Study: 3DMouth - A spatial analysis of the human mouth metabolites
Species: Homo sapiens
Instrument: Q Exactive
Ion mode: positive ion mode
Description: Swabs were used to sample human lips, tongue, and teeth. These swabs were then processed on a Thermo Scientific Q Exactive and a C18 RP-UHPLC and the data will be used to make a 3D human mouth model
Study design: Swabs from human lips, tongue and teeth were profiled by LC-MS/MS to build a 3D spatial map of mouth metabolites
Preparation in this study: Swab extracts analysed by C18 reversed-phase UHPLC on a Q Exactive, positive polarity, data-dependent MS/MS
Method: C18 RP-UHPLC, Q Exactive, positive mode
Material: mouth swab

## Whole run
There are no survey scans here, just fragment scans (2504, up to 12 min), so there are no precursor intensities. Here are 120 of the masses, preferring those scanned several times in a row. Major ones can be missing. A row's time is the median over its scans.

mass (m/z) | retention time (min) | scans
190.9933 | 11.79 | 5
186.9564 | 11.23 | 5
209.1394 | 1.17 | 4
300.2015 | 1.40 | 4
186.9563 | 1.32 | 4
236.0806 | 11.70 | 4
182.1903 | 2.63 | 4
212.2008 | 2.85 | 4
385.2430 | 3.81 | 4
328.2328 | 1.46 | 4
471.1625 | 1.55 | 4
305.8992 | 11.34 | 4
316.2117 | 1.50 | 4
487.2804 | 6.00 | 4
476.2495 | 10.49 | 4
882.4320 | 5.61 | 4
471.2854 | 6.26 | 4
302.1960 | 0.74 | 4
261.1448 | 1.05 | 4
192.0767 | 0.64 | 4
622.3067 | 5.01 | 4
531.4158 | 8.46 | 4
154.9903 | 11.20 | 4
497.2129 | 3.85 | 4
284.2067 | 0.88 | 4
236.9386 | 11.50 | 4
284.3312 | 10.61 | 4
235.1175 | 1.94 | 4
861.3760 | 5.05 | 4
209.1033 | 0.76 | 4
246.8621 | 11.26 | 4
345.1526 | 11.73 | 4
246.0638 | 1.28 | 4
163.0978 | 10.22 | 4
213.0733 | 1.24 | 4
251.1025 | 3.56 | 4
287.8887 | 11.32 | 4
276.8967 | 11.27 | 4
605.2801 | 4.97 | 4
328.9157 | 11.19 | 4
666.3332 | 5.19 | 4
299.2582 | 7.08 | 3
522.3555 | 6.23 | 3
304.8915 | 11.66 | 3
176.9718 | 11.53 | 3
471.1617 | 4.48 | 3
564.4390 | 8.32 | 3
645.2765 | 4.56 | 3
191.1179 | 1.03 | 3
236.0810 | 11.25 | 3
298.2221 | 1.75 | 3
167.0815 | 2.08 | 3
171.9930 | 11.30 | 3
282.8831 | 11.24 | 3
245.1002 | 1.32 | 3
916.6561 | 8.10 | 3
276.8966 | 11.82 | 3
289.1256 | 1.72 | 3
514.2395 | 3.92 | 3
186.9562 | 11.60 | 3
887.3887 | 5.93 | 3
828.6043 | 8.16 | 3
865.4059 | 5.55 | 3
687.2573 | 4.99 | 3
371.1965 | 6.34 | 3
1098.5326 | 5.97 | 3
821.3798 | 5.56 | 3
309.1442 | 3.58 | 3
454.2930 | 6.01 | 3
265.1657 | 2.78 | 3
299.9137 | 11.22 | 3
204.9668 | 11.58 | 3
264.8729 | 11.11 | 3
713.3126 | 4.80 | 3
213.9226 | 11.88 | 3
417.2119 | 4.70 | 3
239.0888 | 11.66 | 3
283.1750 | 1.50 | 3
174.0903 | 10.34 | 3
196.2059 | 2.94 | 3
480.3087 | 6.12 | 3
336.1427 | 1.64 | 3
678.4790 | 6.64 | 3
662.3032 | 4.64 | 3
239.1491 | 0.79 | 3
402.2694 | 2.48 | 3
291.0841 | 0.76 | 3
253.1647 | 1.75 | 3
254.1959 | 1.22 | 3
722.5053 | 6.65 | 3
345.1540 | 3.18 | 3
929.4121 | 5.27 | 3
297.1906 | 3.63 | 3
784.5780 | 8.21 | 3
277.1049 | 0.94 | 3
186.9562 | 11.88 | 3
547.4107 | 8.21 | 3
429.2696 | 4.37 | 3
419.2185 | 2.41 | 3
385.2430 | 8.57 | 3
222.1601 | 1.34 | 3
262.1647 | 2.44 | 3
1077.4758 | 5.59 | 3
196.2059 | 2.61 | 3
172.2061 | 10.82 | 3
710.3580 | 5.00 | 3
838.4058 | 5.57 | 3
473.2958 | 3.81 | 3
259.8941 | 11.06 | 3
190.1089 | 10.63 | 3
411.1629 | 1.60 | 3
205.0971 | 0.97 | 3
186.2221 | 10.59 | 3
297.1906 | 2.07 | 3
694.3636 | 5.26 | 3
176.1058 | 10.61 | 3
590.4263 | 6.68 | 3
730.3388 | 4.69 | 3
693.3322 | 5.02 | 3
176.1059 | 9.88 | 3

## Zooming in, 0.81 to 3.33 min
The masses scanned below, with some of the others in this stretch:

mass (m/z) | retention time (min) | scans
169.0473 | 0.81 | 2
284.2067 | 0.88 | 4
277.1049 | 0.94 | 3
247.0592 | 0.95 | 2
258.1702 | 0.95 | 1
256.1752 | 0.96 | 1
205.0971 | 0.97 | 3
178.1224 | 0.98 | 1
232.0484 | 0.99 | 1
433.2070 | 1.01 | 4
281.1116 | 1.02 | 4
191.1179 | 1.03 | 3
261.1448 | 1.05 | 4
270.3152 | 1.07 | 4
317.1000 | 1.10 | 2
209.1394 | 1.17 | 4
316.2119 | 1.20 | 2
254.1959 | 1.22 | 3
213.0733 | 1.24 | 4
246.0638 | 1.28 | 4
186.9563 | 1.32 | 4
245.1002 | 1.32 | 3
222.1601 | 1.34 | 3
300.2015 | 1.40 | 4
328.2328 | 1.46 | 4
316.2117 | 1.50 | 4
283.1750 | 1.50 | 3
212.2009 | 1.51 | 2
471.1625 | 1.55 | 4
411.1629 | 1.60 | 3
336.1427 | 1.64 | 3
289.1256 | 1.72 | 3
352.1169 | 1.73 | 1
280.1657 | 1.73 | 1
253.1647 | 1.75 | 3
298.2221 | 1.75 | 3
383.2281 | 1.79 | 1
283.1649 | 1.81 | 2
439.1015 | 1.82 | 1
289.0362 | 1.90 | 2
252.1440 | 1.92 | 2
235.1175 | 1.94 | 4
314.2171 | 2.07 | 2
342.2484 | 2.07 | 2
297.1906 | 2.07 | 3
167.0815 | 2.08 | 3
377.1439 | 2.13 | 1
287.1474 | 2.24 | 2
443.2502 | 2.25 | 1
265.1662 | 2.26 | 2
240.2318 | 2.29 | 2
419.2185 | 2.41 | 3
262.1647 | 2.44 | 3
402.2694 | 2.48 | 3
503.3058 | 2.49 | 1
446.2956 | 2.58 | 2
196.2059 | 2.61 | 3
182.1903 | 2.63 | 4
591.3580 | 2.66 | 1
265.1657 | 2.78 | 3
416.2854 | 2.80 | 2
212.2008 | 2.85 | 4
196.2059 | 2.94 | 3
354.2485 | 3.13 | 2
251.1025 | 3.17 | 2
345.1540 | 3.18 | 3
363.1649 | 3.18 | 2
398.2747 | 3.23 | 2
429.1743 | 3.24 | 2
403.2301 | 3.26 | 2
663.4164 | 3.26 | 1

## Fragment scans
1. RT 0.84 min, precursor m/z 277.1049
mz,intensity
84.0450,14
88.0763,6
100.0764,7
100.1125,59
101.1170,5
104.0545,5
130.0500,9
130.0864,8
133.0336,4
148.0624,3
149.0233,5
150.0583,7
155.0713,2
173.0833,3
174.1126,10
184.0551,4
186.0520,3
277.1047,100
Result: Fragments with one fitting formula: 130.0500 C5H8NO3+, 100.1125 C6H14N+, 100.0764 C5H10NO+, 88.0763 C4H10NO+, 84.0450 C4H6NO+. Often a marker: 84.0450 (glutamate or glutamine fragment); isomers are possible.

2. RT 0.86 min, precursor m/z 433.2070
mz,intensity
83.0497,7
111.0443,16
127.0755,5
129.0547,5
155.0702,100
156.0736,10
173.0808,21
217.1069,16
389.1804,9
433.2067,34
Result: [M+H]+ of C20H32O10; best candidate, uncertain: 1,4,7,14,17,20-hexaoxacyclohexacosane-8,13,21,26-tetrone, O=C1CCCCC(=O)OCCOCCOC(=O)CCCCC(=O)OCCOCCO1. Likely class: Carboxylic acids and derivatives.
Candidates for C20H32O10 [M+H]+, with the chance of each:
- 1,4,7,14,17,20-hexaoxacyclohexacosane-8,13,21,26-tetrone, O=C1CCCCC(=O)OCCOCCOC(=O)CCCCC(=O)OCCOCCO1 (67%)
- none of these (33%)
Peak assignments:
- m/z 83.0497 C5H7O+
- m/z 111.0443 C6H7O2+
- m/z 127.0755 C7H11O2+
- m/z 129.0547 C6H9O3+
- m/z 173.0808 C8H13O4+
- m/z 217.1069 C10H17O5+
- m/z 389.1804 C18H29O9+
- m/z 433.2067 C20H33O10+ (precursor)

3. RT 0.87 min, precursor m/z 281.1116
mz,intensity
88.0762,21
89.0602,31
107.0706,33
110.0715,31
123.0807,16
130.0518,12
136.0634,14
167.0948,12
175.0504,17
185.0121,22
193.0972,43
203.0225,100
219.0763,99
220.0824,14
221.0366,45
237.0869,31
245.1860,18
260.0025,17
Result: Best ion formula, uncertain: C13H17N2O5+. This scan alone may not settle the call.
Candidates for C13H18N2O6 [M+H-H2O]+, with the chance of each:
- Cc1ccc(NC(=O)OCCO)cc1NC(=O)OCCO (14%)
- none of these (86%)
Peak assignments:
- m/z 88.0762 C4H10NO+
- m/z 89.0602 C4H9O2+
- m/z 107.0706 C4H11O3+
- m/z 123.0807 C8H11O+
- m/z 136.0634 C7H8N2O+•
- m/z 167.0948 C9H13NO2+•
- m/z 175.0504 C9H7N2O2+
- m/z 193.0972 C10H13N2O2+
- m/z 219.0763 C11H11N2O3+
- m/z 237.0869 C11H13N2O4+

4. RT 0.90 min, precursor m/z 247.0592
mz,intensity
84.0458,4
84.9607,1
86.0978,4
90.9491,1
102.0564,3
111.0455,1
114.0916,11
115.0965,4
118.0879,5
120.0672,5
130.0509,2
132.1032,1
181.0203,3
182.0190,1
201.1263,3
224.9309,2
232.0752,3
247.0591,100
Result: Fragments with one fitting formula: 130.0509 C5H8NO3+.

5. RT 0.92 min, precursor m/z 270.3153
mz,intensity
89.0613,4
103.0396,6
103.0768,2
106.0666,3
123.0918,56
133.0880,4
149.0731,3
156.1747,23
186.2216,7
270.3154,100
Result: Best ion formula, uncertain: C18H40N+. This scan alone may not settle the call.

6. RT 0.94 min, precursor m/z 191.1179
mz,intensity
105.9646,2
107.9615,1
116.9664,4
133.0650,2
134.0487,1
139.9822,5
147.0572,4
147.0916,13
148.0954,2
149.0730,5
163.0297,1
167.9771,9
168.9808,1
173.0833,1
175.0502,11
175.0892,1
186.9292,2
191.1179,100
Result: Best ion formula, uncertain: C11H15N2O+. This scan alone may not settle the call.

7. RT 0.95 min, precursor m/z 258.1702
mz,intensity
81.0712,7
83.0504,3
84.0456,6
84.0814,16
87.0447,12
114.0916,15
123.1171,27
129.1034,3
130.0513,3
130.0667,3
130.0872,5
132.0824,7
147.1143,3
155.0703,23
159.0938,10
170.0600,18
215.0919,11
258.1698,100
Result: Best ion formula, uncertain: C13H24NO4+.
Peak assignments:
- m/z 83.0504 C5H7O+
- m/z 84.0456 C4H6NO+
- m/z 84.0814 C5H10N+
- m/z 87.0447 C4H7O2+
- m/z 114.0916 C6H12NO+
- m/z 123.1171 C9H15+
- m/z 130.0872 C6H12NO2+
- m/z 258.1698 C13H24NO4+ (precursor)

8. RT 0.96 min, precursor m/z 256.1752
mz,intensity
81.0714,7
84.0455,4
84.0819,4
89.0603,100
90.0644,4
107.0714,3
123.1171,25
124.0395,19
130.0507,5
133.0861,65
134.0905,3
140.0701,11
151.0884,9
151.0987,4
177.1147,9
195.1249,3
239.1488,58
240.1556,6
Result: [M+NH4]+ of C10H22O6, probably pentaethylene glycol, OCCOCCOCCOCCOCCO. Likely class: Organooxygen compounds.
Candidates for C10H22O6 [M+NH4]+, with the chance of each:
- pentaethylene glycol, OCCOCCOCCOCCOCCO (79%)
- none of these (21%)
Peak assignments:
- m/z 89.0603 C4H9O2+
- m/z 123.1171 C9H15+
- m/z 239.1488 C10H23O6+

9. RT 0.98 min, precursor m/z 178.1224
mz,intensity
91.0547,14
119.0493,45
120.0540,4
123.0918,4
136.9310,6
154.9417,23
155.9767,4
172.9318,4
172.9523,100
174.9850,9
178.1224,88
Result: Best ion formula, uncertain: C11H16NO+.

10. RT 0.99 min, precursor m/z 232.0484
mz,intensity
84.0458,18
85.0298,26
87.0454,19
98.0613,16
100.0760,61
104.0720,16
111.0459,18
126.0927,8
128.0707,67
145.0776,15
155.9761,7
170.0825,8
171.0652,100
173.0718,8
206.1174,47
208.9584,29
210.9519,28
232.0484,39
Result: Fragments with one fitting formula: 100.0760 C5H10NO+.

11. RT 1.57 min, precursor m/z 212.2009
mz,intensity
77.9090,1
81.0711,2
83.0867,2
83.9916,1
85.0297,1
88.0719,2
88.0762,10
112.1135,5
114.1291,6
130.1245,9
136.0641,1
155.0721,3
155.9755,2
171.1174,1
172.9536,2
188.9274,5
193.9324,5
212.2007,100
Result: Composition C13H26NO+; not identified further. This scan alone may not settle the call.

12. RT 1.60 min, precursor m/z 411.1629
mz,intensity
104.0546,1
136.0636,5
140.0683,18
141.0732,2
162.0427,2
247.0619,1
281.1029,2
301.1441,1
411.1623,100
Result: Composition C18H28NaO9+; not identified further. This ion alone may not settle the call.

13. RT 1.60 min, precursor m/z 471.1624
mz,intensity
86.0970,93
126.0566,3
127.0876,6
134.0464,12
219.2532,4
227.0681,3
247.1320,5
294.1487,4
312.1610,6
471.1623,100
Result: Candidate ion formulas, none certain: C21H23N6O7+ 0.11. Fragments with one fitting formula: 127.0876 C6H11N2O+, 86.0970 C5H12N+. Often a marker: 86.0970 (leucine or isoleucine immonium); isomers are possible.

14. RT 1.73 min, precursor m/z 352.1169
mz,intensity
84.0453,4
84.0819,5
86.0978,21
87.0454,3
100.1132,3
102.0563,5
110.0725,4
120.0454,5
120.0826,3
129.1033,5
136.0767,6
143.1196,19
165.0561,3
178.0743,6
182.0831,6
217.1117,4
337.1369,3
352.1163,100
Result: Fragments with one fitting formula: 136.0767 C8H10NO+, 129.1033 C6H13N2O+, 84.0453 C4H6NO+. Often a marker: 136.0767 (tyrosine immonium), 84.0453 (glutamate or glutamine fragment); isomers are possible.

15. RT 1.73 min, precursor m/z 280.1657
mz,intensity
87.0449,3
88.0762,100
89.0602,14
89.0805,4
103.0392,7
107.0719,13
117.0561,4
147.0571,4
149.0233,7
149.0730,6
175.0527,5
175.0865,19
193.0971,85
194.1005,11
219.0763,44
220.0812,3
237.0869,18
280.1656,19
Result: Best ion formula, uncertain: C14H22N3O3+.
Peak assignments:
- m/z 88.0762 C4H10NO+
- m/z 103.0392 C4H7O3+
- m/z 149.0233 C8H5O3+
- m/z 175.0865 C10H11N2O+
- m/z 193.0971 C10H13N2O2+
- m/z 280.1656 C14H22N3O3+ (precursor)

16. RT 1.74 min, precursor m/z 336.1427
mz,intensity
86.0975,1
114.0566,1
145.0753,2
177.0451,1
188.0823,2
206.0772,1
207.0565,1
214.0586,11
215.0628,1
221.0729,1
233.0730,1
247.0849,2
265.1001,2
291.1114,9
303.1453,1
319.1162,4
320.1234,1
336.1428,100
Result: Best ion formula, uncertain: C16H19N5NaO2+. This scan alone may not settle the call.
Peak assignments:
- m/z 86.0975 C5H12N+
- m/z 188.0823 C10H10N3O+
- m/z 207.0565 C13H7N2O+
- m/z 214.0586 C9H9N3NaO2+
- m/z 247.0849 C14H12N2NaO+
- m/z 319.1162 C16H16N4NaO2+
- m/z 336.1428 C16H19N5NaO2+ (precursor)

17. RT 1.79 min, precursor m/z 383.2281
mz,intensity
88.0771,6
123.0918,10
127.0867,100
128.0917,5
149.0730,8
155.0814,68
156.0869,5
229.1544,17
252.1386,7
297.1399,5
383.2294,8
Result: Ion C18H31N4O5+, likely [M+H]+ of C18H30N4O5; structure open.
Candidates for C18H30N4O5 [M+H]+, with the chance of each:
- CC(C)CC(NC(=O)C1CCCN1C(=O)C1CCCN1C(=O)CN)C(=O)O (in silico) (8%)
- CCC(C)C(NC(=O)C1CCCN1C(=O)C1CCCN1C(=O)CN)C(=O)O (in silico) (8%)
- none of these (84%)
Peak assignments:
- m/z 123.0918 C7H11N2+
- m/z 127.0867 C6H11N2O+
- m/z 229.1544 C11H21N2O3+
- m/z 252.1386 C17H18NO+
- m/z 383.2294 C18H31N4O5+ (precursor)

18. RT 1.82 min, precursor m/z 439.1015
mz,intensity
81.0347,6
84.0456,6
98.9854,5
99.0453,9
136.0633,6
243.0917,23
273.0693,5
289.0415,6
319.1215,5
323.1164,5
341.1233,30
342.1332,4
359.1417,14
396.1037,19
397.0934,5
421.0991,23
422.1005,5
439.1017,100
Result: Ion C17H20N4O8P+, likely [M+H]+ of C17H19N4O8P; structure open.

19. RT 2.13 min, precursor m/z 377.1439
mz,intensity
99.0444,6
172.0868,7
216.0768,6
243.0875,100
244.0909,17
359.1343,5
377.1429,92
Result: Level 2: Riboflavin | C17H20N4O6 | [M+H]+ | Cc1cc2nc3c(=O)[nH]c(=O)nc-3n(CC(O)C(O)C(O)CO)c2cc1C.
Peak assignments:
- m/z 99.0444 C5H7O2+
- m/z 172.0868 C10H10N3+
- m/z 216.0768 C11H10N3O2+
- m/z 359.1343 C17H19N4O5+
- m/z 377.1429 C17H21N4O6+ (precursor)

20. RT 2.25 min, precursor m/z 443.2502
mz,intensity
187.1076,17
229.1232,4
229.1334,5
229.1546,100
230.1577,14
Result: Ion C20H35N4O7+, likely [M+H]+ of C20H34N4O7; structure open.
Candidates for C20H34N4O7 [M+H]+, with the chance of each:
- CC(C)CC(NC(=O)C1CCCN1C(=O)C(NC(=O)C(N)CC(=O)O)C(C)C)C(=O)O (in silico) (7%)
- CCC(C)C(NC(=O)C1CCCN1C(=O)C(NC(=O)C(N)CC(=O)O)C(C)C)C(=O)O (in silico) (4%)
- none of these (89%)
Peak assignments:
- m/z 187.1076 C8H15N2O3+
- m/z 229.1334 C14H17N2O+
- m/z 229.1546 C11H21N2O3+

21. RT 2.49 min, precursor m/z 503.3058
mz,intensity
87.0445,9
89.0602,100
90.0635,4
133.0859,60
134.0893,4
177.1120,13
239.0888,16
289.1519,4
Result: [M+H]+, C22H46O12, C(COCCOCCOCCOCCO)OCCOCCOCCOCCOCCOCCO, undecaethylene glycol [level 2].
Peak assignments:
- m/z 87.0445 C4H7O2+
- m/z 89.0602 C4H9O2+
- m/z 177.1120 C8H17O4+

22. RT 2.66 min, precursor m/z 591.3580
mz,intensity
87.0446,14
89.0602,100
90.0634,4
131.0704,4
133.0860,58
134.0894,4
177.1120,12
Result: Level 2: HO-PEG13-OH | C26H54O14 | [M+H]+ | OCCOCCOCCOCCOCCOCCOCCOCCOCCOCCOCCOCCOCCO.
Peak assignments:
- m/z 87.0446 C4H7O2+
- m/z 89.0602 C4H9O2+
- m/z 131.0704 C6H11O3+
- m/z 177.1120 C8H17O4+

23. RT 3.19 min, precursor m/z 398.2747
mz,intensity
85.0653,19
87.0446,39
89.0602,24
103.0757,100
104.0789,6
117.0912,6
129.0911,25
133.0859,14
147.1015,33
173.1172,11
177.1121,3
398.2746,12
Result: [M+NH4]+ of C18H36O8; best candidate, uncertain: C=CCOCCOCCOCCOCCOCCOCCOCCOC. Likely class: Organooxygen compounds.
Candidates for C18H36O8 [M+NH4]+, with the chance of each:
- C=CCOCCOCCOCCOCCOCCOCCOCCOC (69%)
- none of these (31%)
Peak assignments:
- m/z 85.0653 C5H9O+
- m/z 87.0446 C4H7O2+
- m/z 89.0602 C4H9O2+
- m/z 103.0757 C5H11O2+
- m/z 117.0912 C6H13O2+
- m/z 129.0911 C7H13O2+
- m/z 147.1015 C7H15O3+
- m/z 173.1172 C9H17O3+
- m/z 398.2746 C18H40NO8+ (precursor)

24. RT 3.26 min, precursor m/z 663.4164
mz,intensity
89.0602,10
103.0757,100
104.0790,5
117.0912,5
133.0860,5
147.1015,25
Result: [M+H]+ of C30H62O15; best candidate, uncertain: COCCOCCOCCOCCOCCOCCOCCOCCOCCOCCOCCOCCOCCOCCOC.
Candidates for C30H62O15 [M+H]+, with the chance of each:
- COCCOCCOCCOCCOCCOCCOCCOCCOCCOCCOCCOCCOCCOCCOC (61%)
- none of these (39%)
Peak assignments:
- m/z 89.0602 C4H9O2+
- m/z 103.0757 C5H11O2+
- m/z 117.0912 C6H13O2+
- m/z 147.1015 C7H15O3+

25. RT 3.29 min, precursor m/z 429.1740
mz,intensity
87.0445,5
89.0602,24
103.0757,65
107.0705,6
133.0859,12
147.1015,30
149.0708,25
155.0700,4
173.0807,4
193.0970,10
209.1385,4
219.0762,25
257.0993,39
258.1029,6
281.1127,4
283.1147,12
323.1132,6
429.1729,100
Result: Ion C18H30NaO10+, likely [M+Na]+ of C18H30O10; structure open. This scan alone may not settle the call.
Candidates for C18H30O10 [M+Na]+, with the chance of each:
- O=C(O)CCCCC(=O)OCCOCCOCCOC(=O)CCCCC(=O)O (27%)
- none of these (73%)
Peak assignments:
- m/z 87.0445 C4H7O2+
- m/z 89.0602 C4H9O2+
- m/z 103.0757 C5H11O2+
- m/z 107.0705 C4H11O3+
- m/z 147.1015 C7H15O3+
- m/z 173.0807 C8H13O4+
- m/z 209.1385 C9H21O5+
- m/z 257.0993 C10H18NaO6+
- m/z 283.1147 C12H20NaO6+
- m/z 323.1132 C16H19O7+
- m/z 429.1729 C18H30NaO10+ (precursor)

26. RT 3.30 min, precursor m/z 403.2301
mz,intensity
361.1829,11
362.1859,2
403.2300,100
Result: Comes out with scan 23, and together they fit one molecule, C18H36O8, as [M+NH4]+ there and [M+Na]+ here. [M+Na]+ of C18H36O8; best candidate, uncertain: C=CCOCCOCCOCCOCCOCCOCCOCCOC. This ion alone may not settle the call.
Peak assignments:
- m/z 361.1829 C15H30NaO8+
- m/z 403.2300 C18H36NaO8+ (precursor)

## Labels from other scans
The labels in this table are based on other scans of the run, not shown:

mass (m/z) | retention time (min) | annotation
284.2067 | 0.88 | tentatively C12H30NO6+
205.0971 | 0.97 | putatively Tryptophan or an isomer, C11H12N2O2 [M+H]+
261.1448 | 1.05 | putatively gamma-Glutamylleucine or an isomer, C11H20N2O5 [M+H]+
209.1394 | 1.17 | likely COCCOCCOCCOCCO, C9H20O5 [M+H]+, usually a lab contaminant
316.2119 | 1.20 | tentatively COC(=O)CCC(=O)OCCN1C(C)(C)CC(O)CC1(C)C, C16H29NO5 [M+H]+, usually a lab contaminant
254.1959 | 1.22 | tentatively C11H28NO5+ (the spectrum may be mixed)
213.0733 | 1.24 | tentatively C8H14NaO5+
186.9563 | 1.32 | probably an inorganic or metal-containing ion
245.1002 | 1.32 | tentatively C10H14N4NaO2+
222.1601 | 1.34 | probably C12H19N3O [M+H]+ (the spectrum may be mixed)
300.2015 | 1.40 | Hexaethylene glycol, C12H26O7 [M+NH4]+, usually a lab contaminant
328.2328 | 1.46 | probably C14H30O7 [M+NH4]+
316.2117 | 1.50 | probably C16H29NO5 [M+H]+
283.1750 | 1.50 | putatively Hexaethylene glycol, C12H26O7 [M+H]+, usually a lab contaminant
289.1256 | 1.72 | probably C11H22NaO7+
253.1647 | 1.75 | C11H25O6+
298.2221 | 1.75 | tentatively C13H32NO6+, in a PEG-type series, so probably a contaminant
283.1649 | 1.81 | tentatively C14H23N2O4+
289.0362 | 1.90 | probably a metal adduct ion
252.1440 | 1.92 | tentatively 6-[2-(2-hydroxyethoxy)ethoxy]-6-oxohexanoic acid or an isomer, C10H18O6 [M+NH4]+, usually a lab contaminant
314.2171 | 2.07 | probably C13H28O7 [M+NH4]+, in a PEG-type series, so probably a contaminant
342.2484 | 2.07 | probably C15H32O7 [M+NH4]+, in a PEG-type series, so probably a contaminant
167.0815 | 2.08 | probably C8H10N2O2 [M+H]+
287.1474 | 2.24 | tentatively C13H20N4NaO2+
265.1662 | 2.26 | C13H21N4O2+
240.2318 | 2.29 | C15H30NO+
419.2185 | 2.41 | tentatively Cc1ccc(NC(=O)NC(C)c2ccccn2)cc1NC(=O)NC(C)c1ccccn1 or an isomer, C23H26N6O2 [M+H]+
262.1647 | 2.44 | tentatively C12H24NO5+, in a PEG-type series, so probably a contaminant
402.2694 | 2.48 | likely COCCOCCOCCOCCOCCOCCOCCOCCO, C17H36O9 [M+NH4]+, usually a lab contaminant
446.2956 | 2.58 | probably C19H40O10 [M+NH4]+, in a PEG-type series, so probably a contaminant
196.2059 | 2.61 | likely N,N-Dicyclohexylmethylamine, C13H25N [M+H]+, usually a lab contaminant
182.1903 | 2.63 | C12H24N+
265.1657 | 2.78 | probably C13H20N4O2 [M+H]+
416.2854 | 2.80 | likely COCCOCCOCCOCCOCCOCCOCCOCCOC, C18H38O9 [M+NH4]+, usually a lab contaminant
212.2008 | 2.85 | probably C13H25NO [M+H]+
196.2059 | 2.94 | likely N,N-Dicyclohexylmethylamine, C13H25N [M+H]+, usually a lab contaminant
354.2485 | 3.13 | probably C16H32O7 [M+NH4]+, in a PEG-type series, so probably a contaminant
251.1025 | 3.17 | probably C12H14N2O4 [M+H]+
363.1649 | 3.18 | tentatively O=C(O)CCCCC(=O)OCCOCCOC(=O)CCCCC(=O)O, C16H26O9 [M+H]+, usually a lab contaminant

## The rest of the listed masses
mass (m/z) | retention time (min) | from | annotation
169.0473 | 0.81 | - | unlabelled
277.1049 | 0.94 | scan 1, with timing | probably [M+K]+ of the molecule that gives 256.1752 (likely pentaethylene glycol), usually a lab contaminant
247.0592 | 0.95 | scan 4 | unlabelled
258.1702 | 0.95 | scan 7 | tentatively C13H24NO4+
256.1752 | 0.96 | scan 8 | likely pentaethylene glycol, C10H22O6 [M+NH4]+, usually a lab contaminant
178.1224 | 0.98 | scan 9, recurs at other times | tentatively C11H16NO+ (perhaps background, or a peak's tail)
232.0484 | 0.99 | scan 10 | unlabelled
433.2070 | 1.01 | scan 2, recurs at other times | tentatively 1,4,7,14,17,20-hexaoxacyclohexacosane-8,13,21,26-tetrone, C20H32O10 [M+H]+, usually a lab contaminant (perhaps background, or a peak's tail)
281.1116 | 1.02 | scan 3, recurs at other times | tentatively C13H17N2O5+ (perhaps background, or a peak's tail)
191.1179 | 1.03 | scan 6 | tentatively C11H15N2O+
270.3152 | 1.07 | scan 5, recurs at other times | tentatively C18H40N+ (perhaps background, or a peak's tail)
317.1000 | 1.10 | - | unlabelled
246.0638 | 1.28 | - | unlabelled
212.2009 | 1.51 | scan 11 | probably C13H26NO+
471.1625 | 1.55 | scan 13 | unlabelled
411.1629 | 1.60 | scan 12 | probably C18H28NaO9+
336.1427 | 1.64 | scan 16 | tentatively C16H19N5NaO2+
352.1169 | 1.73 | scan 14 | unlabelled
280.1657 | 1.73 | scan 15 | tentatively C14H22N3O3+
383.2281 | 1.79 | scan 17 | probably C18H30N4O5 [M+H]+
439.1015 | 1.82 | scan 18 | probably C17H19N4O8P [M+H]+
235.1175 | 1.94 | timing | probably [M+H]+ of the molecule that gives 252.1440 (C10H18O6), usually a lab contaminant
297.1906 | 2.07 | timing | probably [M+H]+ of the molecule that gives 314.2171 (C13H28O7), in a PEG-type series, so probably a contaminant
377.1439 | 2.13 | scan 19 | putatively Riboflavin, C17H20N4O6 [M+H]+
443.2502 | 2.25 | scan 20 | probably C20H34N4O7 [M+H]+
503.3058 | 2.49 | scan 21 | putatively undecaethylene glycol, C22H46O12 [M+H]+, usually a lab contaminant
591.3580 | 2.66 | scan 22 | putatively HO-PEG13-OH, C26H54O14 [M+H]+, usually a lab contaminant
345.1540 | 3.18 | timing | probably [M+H-H2O]+ of the molecule that gives 363.1649 (tentatively O=C(O)CCCCC(=O)OCCOCCOC(=O)CCCCC(=O)O), usually a lab contaminant
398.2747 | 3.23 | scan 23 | tentatively C=CCOCCOCCOCCOCCOCCOCCOCCOC, C18H36O8 [M+NH4]+, usually a lab contaminant
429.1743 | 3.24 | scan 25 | probably C18H30O10 [M+Na]+
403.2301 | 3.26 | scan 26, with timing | probably [M+Na]+ of the molecule that gives 398.2747 (tentatively C=CCOCCOCCOCCOCCOCCOCCOCCOC), usually a lab contaminant
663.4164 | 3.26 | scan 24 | tentatively COCCOCCOCCOCCOCCOCCOCCOCCOCCOCCOCCOCCOCCOCCOC, C30H62O15 [M+H]+, usually a lab contaminant

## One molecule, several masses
- At 0.96 min, 2 masses probably come from one molecule, likely pentaethylene glycol (C10H22O6), usually a lab contaminant: 256.1752 [M+NH4]+ and 277.1049 [M+K]+.
- At 1.92 min, 2 masses probably come from one molecule, tentatively 6-[2-(2-hydroxyethoxy)ethoxy]-6-oxohexanoic acid or an isomer (C10H18O6), usually a lab contaminant: 252.1440 [M+NH4]+ and 235.1175 [M+H]+.
- At 2.07 min, 2 masses probably come from one molecule, C13H28O7, in a PEG-type series, so probably a contaminant: 314.2171 [M+NH4]+ and 297.1906 [M+H]+.
- At 3.18 min, 2 masses probably come from one molecule, tentatively O=C(O)CCCCC(=O)OCCOCCOC(=O)CCCCC(=O)O (C16H26O9), usually a lab contaminant: 363.1649 [M+H]+ and 345.1540 [M+H-H2O]+.
- At 3.23 min, 2 masses probably come from one molecule, tentatively C=CCOCCOCCOCCOCCOCCOCCOCCOC (C18H36O8), usually a lab contaminant: 398.2747 [M+NH4]+ and 403.2301 [M+Na]+.